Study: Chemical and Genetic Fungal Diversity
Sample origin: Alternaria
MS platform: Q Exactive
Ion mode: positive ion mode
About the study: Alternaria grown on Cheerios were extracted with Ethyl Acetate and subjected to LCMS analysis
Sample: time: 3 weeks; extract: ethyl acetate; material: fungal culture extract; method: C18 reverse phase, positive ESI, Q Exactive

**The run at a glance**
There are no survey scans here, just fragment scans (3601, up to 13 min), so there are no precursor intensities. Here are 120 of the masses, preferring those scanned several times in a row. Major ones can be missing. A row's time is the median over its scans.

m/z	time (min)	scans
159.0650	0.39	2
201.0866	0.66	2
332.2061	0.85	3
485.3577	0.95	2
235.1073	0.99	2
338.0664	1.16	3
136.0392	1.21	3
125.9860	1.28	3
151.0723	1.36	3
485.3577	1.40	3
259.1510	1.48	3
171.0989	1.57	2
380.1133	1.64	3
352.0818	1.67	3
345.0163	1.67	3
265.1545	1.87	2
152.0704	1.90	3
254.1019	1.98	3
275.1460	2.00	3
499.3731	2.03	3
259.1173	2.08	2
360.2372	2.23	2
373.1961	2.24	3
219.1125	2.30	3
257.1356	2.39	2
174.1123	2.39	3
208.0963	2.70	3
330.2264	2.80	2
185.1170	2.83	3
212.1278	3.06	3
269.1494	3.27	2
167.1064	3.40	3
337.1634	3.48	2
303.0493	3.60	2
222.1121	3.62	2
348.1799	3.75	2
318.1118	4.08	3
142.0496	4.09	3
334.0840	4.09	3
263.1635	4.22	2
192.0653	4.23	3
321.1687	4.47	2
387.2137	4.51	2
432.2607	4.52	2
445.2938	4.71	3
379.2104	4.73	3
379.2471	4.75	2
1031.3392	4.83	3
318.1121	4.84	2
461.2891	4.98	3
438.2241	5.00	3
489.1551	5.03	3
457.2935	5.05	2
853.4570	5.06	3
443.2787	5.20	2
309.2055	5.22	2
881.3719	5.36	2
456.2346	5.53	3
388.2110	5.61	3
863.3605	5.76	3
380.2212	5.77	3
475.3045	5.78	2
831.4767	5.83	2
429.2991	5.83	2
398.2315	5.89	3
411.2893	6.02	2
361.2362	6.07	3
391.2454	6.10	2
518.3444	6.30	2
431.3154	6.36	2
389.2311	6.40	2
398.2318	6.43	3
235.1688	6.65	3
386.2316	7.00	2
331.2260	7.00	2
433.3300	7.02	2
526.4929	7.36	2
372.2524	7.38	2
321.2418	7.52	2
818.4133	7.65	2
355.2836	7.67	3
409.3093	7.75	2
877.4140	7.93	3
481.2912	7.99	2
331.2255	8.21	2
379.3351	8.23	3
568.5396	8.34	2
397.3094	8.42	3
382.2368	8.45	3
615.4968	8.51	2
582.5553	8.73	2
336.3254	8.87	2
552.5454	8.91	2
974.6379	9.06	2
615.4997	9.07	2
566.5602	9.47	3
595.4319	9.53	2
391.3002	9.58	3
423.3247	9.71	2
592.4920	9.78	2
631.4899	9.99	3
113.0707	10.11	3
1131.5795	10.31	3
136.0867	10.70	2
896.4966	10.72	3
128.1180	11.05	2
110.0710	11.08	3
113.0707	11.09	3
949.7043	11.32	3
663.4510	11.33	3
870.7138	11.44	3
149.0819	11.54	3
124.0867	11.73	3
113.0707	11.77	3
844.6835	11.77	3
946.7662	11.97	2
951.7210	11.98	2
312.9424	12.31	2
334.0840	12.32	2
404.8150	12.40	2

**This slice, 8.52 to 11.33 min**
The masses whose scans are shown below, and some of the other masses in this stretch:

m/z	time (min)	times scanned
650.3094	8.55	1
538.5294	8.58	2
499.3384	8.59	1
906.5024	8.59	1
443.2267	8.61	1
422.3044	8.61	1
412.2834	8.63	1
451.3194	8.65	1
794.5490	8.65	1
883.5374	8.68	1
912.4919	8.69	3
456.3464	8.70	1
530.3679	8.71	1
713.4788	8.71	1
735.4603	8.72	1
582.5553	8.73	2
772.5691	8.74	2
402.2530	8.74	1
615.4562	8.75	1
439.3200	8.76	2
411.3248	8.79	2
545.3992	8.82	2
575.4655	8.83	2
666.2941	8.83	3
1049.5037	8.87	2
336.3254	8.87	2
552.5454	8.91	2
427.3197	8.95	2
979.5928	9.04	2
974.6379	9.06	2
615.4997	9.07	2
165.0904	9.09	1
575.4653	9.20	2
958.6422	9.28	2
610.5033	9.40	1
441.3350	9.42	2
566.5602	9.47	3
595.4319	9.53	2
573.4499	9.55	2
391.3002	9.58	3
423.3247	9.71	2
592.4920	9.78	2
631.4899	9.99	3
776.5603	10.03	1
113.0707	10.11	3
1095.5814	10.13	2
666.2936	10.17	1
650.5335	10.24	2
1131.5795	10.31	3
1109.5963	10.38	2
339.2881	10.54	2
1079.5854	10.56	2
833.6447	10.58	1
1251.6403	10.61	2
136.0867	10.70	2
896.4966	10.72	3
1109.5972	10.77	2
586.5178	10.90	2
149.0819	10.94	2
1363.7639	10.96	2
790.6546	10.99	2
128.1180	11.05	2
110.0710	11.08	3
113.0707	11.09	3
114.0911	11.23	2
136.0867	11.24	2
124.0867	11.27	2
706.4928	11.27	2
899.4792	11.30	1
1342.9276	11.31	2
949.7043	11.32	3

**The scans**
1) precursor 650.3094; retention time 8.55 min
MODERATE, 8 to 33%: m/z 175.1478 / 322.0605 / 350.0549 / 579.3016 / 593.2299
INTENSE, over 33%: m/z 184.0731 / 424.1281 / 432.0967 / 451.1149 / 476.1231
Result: Formula: undetermined. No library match.

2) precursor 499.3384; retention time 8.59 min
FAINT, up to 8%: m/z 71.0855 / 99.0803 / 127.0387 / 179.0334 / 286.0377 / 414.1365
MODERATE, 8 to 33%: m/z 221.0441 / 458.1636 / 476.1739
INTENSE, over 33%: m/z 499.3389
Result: Tentative composition C29H48NaO5+. This scan alone may not settle the call.

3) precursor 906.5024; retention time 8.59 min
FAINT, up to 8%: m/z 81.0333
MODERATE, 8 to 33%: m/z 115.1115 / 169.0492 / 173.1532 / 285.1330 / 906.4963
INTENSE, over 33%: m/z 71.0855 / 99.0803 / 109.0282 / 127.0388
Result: Tentative composition C44H76NO18+. Confidence 0.69.
Peak assignments: 906.4963 precursor | 285.1330 C14H21O6+ | 173.1532 C10H21O2+ | 169.0492 C8H9O4+ | 127.0388 C6H7O3+ | 115.1115 C7H15O+ | 109.0282 C6H5O2+ | 99.0803 C6H11O+ | 81.0333 C5H5O+ | 71.0855 C5H11+

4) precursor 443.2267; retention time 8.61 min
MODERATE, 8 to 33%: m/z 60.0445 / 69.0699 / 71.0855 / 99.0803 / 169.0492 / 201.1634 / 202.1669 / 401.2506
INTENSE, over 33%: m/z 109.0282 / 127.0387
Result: Tentative composition C22H35O9+. Confidence 0.83.
Peak assignments: 201.1634 C15H21+ | 169.0492 C8H9O4+ | 127.0387 C6H7O3+ | 109.0282 C6H5O2+ | 99.0803 C6H11O+ | 71.0855 C5H11+ | 69.0699 C5H9+

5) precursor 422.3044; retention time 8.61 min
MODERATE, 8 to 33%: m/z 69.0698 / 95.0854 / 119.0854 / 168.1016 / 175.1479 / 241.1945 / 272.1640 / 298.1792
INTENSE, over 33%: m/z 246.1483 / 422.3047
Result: Tentative composition C28H40NO2+. Confidence 0.77.
Peak assignments: 422.3047 precursor | 298.1792 C19H24NO2+ | 272.1640 C17H22NO2+ | 246.1483 C15H20NO2+ | 241.1945 C18H25+ | 175.1479 C13H19+ | 168.1016 C9H14NO2+ | 119.0854 C9H11+ | 95.0854 C7H11+ | 69.0698 C5H9+

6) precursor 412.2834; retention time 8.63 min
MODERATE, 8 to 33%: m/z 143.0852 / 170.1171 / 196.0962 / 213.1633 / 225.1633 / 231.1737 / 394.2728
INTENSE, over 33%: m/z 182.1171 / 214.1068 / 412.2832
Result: Composition C26H38NO3+; not identified further. Confidence 0.99.
Peak assignments: 412.2832 precursor | 394.2728 C26H36NO2+ | 231.1737 C16H23O+ | 225.1633 C17H21+ | 213.1633 C16H21+ | 196.0962 C10H14NO3+ | 182.1171 C10H16NO2+ | 170.1171 C9H16NO2+ | 143.0852 C11H11+

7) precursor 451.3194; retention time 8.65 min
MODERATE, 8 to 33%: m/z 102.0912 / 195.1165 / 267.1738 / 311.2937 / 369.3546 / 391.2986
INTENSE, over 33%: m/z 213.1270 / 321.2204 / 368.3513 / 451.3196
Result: Tentative composition C30H43O3+. Confidence 0.73.
Peak assignments: 451.3196 precursor | 391.2986 C28H39O+ | 321.2204 C23H29O+ | 267.1738 C19H23O+ | 213.1270 C15H17O+ | 195.1165 C15H15+

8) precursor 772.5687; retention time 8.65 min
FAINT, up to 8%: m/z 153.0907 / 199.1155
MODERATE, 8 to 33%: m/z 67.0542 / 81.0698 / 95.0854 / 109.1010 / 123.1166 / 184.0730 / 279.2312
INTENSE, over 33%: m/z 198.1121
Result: Low-mass fragments fit 123.1166 C9H15+, 109.1010 C8H13+, 95.0854 C7H11+, 81.0698 C6H9+, 67.0542 C5H7+. Formula: undetermined. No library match.

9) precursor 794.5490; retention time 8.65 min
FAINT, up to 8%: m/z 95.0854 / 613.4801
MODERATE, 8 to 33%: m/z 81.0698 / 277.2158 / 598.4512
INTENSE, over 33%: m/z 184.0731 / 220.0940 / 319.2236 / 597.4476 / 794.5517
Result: Low-mass fragments fit 95.0854 C7H11+, 81.0698 C6H9+. Formula: undetermined. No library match.

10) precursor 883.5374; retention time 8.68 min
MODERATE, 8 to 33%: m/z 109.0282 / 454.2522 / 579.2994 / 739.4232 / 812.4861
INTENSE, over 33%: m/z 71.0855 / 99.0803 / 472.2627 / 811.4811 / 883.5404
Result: Low-mass fragments fit 109.0282 C6H5O2+, 99.0803 C6H11O+, 71.0855 C5H11+. Formula: undetermined. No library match.

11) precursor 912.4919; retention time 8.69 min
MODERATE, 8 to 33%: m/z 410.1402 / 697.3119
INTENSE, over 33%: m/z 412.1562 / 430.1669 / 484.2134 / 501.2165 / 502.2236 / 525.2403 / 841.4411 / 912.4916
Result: Formula: undetermined. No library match.

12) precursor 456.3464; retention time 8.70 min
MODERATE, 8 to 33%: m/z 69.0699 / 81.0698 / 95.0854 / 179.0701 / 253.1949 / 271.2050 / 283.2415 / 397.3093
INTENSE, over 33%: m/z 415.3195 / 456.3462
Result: Tentative composition C29H46NO3+. Confidence 0.55.
Peak assignments: 456.3462 precursor | 415.3195 C27H43O3+ | 397.3093 C27H41O2+ | 283.2415 C21H31+ | 271.2050 C19H27O+ | 253.1949 C19H25+ | 179.0701 C10H11O3+ | 95.0854 C7H11+ | 81.0698 C6H9+ | 69.0699 C5H9+

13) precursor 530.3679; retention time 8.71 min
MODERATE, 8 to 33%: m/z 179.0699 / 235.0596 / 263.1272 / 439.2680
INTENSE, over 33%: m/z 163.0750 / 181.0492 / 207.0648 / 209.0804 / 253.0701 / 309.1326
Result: Likely formula C28H48O8 ([M+NH4]+, ion C28H52NO8+). Confidence 0.87.
Peak assignments: 263.1272 C15H19O4+ | 253.0701 C12H13O6+ | 235.0596 C12H11O5+ | 209.0804 C11H13O4+ | 207.0648 C11H11O4+ | 181.0492 C9H9O4+ | 179.0699 C10H11O3+ | 163.0750 C10H11O2+

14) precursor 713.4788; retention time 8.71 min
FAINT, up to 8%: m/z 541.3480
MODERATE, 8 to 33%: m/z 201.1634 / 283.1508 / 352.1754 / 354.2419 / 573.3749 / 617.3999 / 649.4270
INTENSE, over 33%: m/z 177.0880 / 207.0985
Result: Formula: undetermined. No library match.

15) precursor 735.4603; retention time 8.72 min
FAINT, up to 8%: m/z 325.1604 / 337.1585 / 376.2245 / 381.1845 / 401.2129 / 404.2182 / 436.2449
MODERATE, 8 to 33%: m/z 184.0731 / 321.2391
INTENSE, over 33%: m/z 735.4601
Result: Formula: undetermined. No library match.

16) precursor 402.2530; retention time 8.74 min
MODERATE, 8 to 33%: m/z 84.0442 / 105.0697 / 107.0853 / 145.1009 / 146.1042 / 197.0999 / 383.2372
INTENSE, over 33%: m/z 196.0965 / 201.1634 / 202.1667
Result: Likely formula C24H33NO4 ([M+H]+, ion C24H34NO4+). What was isolated is the M+2 isotope of that ion. Confidence 0.77.

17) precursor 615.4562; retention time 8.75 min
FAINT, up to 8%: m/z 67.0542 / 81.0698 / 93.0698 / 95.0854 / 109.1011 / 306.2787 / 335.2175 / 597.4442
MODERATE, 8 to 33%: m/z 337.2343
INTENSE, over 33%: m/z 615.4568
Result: Tentative composition C36H64NaO6+. This scan alone may not settle the call. Confidence 0.69.
Peak assignments: 615.4568 precursor | 337.2343 C18H34NaO4+ | 335.2175 C18H32NaO4+ | 109.1011 C8H13+ | 95.0854 C7H11+ | 93.0698 C7H9+ | 81.0698 C6H9+ | 67.0542 C5H7+

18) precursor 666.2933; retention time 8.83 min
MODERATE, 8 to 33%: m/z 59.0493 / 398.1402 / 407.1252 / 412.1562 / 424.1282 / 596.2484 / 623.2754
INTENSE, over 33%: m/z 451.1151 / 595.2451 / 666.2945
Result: Formula C35H36FN9O4 ([M+H]+), rings plus double bonds: 22. No structure assigned.
Peak assignments: 666.2945 precursor | 595.2451 C33H32FN6O4+ | 451.1151 C24H15N6O4+ | 59.0493 C3H7O+

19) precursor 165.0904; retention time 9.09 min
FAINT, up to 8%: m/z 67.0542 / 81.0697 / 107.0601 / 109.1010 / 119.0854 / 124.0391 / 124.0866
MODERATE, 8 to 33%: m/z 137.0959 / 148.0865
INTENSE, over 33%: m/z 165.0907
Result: Composition C10H13O2+; not identified further. Confidence 1.00.
Peak assignments: 165.0907 precursor | 137.0959 C9H13O+ | 119.0854 C9H11+ | 109.1010 C8H13+ | 81.0697 C6H9+ | 67.0542 C5H7+

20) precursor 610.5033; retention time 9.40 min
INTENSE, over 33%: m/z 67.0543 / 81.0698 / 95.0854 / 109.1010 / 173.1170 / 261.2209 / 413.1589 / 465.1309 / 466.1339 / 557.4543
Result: Composition C36H68NO6+; not identified further. This scan alone may not settle the call. Confidence 0.95.
Peak assignments: 557.4543 C36H61O4+ | 261.2209 C18H29O+ | 173.1170 C9H17O3+ | 109.1010 C8H13+ | 95.0854 C7H11+ | 81.0698 C6H9+ | 67.0543 C5H7+

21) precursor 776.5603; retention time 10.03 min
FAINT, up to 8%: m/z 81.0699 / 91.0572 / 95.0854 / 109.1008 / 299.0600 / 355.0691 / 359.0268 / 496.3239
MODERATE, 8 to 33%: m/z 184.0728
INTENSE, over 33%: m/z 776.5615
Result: The ion is best explained as C45H79NO7P+.
Peak assignments: 776.5615 precursor | 184.0728 C5H15NO4P+ | 109.1008 C8H13+ | 95.0854 C7H11+ | 81.0699 C6H9+

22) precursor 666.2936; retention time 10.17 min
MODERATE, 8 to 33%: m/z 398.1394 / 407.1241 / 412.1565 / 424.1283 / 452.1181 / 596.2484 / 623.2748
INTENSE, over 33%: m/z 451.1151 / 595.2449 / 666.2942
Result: Formula only (level 4): ion C35H37FN9O4+; adduct uncertain.
Peak assignments: 666.2942 precursor | 595.2449 C33H32FN6O4+ | 451.1151 C24H15N6O4+

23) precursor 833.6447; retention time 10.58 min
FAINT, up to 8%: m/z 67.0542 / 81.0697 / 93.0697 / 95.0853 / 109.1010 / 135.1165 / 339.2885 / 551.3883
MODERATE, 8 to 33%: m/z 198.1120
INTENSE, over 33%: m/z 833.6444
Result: Low-mass fragments fit 135.1165 C10H15+, 109.1010 C8H13+, 95.0853 C7H11+, 93.0697 C7H9+, 81.0697 C6H9+, 67.0542 C5H7+. Formula: undetermined. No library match.

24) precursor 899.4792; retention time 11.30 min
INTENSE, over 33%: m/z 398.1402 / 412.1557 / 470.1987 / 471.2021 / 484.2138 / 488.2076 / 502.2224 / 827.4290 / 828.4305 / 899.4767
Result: Formula: undetermined. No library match.

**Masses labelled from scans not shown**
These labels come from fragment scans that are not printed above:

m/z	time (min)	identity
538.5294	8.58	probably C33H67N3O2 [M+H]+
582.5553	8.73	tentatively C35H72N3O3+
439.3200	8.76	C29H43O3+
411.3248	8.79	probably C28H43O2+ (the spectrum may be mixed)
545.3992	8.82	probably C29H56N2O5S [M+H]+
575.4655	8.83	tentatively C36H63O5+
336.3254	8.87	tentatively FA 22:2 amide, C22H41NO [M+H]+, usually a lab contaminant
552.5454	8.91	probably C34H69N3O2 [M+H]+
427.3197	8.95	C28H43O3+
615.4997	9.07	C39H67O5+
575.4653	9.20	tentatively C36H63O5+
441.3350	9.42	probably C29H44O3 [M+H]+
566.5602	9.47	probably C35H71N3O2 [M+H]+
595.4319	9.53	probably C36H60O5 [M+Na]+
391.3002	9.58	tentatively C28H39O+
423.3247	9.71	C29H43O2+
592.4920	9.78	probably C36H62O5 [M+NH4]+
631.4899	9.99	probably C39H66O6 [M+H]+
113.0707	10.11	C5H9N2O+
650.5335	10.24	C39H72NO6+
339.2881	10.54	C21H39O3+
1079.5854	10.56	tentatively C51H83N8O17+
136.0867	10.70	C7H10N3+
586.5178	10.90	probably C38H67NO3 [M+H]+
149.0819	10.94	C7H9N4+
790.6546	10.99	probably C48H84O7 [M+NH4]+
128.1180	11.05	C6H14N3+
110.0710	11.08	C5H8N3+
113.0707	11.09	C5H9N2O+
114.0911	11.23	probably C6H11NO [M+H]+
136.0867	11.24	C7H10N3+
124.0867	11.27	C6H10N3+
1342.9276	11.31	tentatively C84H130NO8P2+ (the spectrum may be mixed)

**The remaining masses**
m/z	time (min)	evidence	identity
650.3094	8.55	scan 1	not assigned
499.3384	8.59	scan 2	tentatively C29H48NaO5+
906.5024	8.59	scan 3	tentatively C44H76NO18+
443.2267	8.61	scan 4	tentatively C22H35O9+
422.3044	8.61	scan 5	tentatively C28H40NO2+
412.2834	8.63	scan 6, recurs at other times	C26H38NO3+ (perhaps background, or a peak's tail)
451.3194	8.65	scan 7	tentatively C30H43O3+
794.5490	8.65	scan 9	not assigned
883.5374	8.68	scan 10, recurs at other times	not assigned (perhaps background, or a peak's tail)
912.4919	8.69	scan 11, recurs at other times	not assigned (perhaps background, or a peak's tail)
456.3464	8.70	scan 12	tentatively C29H46NO3+
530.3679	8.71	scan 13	probably C28H48O8 [M+NH4]+
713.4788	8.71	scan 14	not assigned
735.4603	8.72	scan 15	not assigned
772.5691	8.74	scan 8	not assigned
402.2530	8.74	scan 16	perhaps an isotope peak of C24H34NO4+
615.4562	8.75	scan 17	tentatively C36H64NaO6+
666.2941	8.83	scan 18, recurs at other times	probably C35H36FN9O4 [M+H]+ (perhaps background, or a peak's tail)
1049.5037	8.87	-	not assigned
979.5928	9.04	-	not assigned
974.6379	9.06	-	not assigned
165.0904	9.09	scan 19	C10H13O2+
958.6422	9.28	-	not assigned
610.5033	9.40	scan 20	probably C36H68NO6+
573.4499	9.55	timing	probably [M+H]+ of the molecule that gives 595.4319 (C36H60O5)
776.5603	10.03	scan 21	C45H79NO7P+
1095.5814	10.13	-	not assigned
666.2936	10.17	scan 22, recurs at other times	C35H37FN9O4+ (perhaps background, or a peak's tail)
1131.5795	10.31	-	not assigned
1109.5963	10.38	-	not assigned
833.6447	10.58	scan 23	not assigned
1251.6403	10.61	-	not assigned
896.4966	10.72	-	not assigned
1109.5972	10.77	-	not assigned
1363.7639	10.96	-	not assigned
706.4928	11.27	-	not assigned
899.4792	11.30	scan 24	not assigned
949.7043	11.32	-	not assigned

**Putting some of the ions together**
- At 9.53 min, 2 masses probably come from one molecule, C36H60O5: 595.4319 [M+Na]+ and 573.4499 [M+H]+.